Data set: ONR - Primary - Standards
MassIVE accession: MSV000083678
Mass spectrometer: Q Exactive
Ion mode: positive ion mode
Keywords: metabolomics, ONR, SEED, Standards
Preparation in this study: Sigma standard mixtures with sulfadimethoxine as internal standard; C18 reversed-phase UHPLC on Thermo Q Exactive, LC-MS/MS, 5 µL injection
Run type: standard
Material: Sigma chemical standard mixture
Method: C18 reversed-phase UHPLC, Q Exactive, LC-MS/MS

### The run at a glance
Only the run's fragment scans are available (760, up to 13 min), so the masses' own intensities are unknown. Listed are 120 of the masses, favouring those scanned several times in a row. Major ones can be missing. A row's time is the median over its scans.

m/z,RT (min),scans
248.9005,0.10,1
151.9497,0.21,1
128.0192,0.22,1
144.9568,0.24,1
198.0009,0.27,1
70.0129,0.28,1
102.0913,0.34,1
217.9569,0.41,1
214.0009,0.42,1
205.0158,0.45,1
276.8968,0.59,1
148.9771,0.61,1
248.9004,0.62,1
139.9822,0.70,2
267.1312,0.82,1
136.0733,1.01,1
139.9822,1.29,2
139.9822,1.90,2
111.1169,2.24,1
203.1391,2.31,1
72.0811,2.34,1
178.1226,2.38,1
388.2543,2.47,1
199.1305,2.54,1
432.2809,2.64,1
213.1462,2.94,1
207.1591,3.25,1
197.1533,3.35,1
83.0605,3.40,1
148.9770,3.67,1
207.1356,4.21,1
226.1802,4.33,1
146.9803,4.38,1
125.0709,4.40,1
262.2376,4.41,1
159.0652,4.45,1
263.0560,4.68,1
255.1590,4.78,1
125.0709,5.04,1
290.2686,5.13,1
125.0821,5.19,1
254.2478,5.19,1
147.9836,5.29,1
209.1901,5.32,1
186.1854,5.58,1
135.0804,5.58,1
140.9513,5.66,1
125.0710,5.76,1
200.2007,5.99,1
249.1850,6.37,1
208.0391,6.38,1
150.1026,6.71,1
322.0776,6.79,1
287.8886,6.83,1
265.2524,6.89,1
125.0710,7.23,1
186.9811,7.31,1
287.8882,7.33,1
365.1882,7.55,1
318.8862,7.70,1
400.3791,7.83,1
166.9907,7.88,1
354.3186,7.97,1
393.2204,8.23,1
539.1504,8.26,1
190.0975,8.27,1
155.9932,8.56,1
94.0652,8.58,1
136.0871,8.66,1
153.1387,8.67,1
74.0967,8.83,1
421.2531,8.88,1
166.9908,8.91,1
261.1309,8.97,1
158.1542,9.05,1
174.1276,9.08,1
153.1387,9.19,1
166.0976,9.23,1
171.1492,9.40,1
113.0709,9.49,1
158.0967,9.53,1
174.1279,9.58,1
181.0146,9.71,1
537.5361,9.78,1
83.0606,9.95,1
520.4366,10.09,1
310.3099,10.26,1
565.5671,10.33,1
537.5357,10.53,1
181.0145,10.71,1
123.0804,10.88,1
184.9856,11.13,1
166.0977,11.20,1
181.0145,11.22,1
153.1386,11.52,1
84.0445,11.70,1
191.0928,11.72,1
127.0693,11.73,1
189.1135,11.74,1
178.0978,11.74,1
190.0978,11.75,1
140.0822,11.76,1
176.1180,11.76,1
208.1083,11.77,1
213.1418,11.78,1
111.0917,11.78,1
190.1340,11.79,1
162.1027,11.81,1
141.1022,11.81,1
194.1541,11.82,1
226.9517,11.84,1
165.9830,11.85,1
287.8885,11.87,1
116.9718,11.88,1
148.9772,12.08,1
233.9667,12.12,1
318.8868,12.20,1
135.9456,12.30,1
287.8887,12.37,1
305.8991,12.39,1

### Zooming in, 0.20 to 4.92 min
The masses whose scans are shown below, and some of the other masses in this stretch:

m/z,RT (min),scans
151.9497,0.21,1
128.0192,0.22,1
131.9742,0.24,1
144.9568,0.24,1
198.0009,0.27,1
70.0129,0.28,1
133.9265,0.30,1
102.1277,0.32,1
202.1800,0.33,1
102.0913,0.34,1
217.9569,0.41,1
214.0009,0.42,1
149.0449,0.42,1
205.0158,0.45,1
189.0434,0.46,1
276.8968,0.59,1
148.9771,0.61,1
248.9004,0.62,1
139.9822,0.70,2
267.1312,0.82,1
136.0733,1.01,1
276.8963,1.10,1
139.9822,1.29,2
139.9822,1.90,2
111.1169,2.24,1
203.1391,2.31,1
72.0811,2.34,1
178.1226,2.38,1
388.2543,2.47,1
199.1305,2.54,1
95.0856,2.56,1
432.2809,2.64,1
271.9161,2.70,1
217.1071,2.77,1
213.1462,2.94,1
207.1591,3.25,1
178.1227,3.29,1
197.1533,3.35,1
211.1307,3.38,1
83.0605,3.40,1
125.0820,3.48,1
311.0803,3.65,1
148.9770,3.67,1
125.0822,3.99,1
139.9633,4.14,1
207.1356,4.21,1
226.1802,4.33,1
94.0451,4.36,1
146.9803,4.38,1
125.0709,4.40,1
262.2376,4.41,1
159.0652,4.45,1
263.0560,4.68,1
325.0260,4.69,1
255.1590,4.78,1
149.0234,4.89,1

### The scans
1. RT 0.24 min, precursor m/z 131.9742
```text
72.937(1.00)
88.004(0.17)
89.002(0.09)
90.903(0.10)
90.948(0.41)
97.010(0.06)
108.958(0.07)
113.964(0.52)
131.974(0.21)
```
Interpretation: Likely iron adduct ion: FeC2H6NO2+. Estimated probability 0.97.

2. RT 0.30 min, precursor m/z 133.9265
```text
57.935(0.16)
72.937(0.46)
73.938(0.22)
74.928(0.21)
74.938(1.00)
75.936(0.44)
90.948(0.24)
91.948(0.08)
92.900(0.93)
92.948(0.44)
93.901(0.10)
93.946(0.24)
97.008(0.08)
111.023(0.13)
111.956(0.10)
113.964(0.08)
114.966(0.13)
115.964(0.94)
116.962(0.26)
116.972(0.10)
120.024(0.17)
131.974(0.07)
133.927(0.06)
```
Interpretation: Reads as inorganic or metal-containing ion. Estimated probability 0.80.

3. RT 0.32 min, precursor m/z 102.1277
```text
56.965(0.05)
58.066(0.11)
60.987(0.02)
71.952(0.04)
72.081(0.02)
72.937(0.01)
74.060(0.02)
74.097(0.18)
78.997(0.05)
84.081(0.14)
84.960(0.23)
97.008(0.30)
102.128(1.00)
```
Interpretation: Assigned product ions: 74.097 C4H12N+, 72.081 C4H10N+, 58.066 C3H8N+. Composition C6H16N+; not identified further.

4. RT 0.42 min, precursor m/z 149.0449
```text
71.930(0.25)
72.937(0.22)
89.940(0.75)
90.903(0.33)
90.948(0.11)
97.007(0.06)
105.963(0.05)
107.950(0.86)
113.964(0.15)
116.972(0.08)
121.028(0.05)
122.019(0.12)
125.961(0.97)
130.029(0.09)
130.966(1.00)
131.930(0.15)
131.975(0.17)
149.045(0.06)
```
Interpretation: Ion formula probably C6H5N4O+. Possibly formed in the source. Much of the strong signal is not assigned to this ion.

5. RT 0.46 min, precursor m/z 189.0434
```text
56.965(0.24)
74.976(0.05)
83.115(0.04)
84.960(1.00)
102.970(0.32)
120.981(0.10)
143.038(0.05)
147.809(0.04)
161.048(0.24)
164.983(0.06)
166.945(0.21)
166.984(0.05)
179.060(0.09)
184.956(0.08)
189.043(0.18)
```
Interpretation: Likely calcium adduct ion: CaC6H13O4+. Estimated probability 0.85.

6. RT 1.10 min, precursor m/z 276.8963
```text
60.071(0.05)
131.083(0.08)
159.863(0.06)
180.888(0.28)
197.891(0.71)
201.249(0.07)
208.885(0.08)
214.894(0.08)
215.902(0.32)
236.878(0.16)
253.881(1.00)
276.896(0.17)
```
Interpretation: Reads as inorganic or metal-containing ion. Estimated probability 0.80.

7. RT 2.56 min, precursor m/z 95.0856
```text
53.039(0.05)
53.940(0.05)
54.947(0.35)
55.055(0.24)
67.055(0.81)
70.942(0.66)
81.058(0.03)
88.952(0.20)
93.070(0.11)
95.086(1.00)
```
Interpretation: Assigned ions: 67.055 C5H7+, 55.055 C4H7+, 53.039 C4H5+. Composition C7H11+; not identified further.

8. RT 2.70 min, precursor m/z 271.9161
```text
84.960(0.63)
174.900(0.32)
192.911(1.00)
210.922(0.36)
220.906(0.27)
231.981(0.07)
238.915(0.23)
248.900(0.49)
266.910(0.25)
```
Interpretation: Reads as inorganic or metal-containing ion. Estimated probability 0.80.

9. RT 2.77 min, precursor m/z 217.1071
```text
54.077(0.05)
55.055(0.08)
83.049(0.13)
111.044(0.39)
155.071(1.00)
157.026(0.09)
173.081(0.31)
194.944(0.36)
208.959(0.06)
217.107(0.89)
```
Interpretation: Fragment formulas: 173.081 C8H13O4+, 155.071 C8H11O3+, 111.044 C6H7O2+. Likely formula C10H16O5 ([M+H]+, ion C10H17O5+). Estimated probability 0.79.

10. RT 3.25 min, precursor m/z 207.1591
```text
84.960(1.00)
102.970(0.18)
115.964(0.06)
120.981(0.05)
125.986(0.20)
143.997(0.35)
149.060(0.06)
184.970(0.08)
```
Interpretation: Ion formula probably C10H23O4+. The call may need more than this one scan. Much of the strong signal is not assigned to this ion.

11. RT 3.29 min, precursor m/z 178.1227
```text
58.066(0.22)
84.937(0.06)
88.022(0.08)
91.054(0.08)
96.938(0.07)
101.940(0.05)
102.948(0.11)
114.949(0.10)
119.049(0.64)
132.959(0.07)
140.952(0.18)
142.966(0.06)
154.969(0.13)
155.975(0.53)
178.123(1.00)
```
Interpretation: Assigned product ions: 119.049 C8H7O+, 58.066 C3H8N+. Composition C11H16NO+; not identified further.

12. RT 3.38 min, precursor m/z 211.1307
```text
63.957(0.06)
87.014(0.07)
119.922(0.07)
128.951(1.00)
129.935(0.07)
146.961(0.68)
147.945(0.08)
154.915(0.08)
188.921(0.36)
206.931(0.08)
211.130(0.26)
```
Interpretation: Reads as inorganic or metal-containing ion. This scan alone may not settle the call. Estimated probability 0.78.

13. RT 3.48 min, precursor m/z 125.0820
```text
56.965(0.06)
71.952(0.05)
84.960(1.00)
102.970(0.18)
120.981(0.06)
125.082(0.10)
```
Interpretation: Reads as inorganic or metal-containing ion. Estimated probability 0.80.

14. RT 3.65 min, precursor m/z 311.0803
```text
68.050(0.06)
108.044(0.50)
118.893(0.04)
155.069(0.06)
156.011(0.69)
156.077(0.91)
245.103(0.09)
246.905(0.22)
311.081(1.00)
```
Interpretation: Assigned product ions: 156.077 C6H10N3O2+, 156.011 C6H6NO2S+. Likely Sulfadimethoxine, COc1cc(NS(=O)(=O)c2ccc(N)cc2)nc(OC)n1 (C12H14N4O4S, [M+H]+). Estimated probability 0.76.
Possible structures for C12H14N4O4S [M+H]+ (probability): Sulfadimethoxine, COc1cc(NS(=O)(=O)c2ccc(N)cc2)nc(OC)n1 (0.76) | sulphamoprine, COc1cc(OC)nc(NS(=O)(=O)c2ccc(N)cc2)n1 (0.09) | Sulfadoxine, COc1ncnc(NS(=O)(=O)c2ccc(N)cc2)c1OC (0.05) | other (0.10)

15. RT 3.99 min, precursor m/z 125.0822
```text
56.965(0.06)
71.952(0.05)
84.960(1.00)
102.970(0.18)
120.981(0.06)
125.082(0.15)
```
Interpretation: Reads as inorganic or metal-containing ion. Estimated probability 0.80.

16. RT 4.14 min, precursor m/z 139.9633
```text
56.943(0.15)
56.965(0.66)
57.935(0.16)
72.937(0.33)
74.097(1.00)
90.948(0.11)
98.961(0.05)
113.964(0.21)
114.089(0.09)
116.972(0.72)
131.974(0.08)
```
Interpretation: Reads as inorganic or metal-containing ion. Estimated probability 0.80.

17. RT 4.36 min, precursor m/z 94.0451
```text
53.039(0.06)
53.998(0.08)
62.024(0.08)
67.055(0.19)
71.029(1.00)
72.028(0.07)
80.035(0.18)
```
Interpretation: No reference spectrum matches. Formula: undetermined.

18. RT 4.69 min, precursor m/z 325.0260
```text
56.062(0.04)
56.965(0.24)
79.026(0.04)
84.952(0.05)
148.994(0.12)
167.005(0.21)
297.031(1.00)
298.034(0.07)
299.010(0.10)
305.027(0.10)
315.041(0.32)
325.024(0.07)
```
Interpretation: Likely calcium adduct ion: CaC9H17O8S+. Estimated probability 0.63.

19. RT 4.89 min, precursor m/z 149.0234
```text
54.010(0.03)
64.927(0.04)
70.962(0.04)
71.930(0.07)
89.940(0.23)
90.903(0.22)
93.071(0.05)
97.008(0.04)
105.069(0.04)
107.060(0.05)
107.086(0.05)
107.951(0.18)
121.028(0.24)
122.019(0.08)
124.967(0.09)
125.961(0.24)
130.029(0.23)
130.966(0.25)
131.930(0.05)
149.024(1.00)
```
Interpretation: Reads as inorganic or metal-containing ion. Estimated probability 0.80.

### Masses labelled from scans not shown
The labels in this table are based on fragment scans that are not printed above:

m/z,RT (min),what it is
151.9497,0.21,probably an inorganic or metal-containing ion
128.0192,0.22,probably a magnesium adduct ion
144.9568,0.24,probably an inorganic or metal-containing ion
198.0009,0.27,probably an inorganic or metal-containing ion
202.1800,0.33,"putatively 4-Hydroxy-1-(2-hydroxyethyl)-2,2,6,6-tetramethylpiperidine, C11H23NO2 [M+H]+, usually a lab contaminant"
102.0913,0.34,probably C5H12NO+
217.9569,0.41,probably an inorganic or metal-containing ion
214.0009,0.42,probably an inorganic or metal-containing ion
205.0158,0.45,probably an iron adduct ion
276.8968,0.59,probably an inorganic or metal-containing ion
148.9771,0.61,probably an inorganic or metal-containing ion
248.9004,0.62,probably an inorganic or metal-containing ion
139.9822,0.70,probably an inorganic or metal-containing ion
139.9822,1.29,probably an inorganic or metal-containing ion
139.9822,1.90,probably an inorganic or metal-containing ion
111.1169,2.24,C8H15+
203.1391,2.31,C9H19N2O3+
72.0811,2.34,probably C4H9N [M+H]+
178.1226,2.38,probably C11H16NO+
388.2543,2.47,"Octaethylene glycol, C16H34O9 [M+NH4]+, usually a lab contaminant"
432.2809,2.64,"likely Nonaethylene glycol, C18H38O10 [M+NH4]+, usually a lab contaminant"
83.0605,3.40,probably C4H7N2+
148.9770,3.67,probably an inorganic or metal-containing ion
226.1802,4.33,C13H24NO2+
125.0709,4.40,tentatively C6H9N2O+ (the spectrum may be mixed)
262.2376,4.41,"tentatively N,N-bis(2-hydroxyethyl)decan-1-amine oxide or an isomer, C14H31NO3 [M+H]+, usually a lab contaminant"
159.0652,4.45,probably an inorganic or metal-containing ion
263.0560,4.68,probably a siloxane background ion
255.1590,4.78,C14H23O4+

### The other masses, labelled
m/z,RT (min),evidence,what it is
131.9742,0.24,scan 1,probably an iron adduct ion
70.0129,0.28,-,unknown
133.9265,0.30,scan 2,probably an inorganic or metal-containing ion
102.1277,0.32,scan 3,probably C6H16N+
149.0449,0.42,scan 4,tentatively C6H5N4O+ (the spectrum may be mixed)
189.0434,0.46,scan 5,probably a calcium adduct ion
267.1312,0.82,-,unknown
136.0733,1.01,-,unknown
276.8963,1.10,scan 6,probably an inorganic or metal-containing ion
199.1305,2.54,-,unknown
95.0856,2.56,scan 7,probably C7H11+
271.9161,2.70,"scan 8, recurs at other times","probably an inorganic or metal-containing ion (perhaps background, or a peak's tail)"
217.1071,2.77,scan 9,probably C10H16O5 [M+H]+
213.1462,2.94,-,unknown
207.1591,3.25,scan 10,tentatively C10H23O4+ (the spectrum may be mixed)
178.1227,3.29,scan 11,probably C11H16NO+
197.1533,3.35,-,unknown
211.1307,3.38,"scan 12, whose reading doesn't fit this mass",unknown
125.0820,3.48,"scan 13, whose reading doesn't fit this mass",unknown
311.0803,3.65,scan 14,"likely Sulfadimethoxine, C12H14N4O4S [M+H]+, often an added standard"
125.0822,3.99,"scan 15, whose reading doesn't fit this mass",unknown
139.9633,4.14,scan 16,probably an inorganic or metal-containing ion
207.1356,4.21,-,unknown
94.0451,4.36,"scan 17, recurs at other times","unknown (perhaps background, or a peak's tail)"
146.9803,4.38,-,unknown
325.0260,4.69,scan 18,probably a calcium adduct ion
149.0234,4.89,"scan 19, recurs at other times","probably an inorganic or metal-containing ion (perhaps background, or a peak's tail)"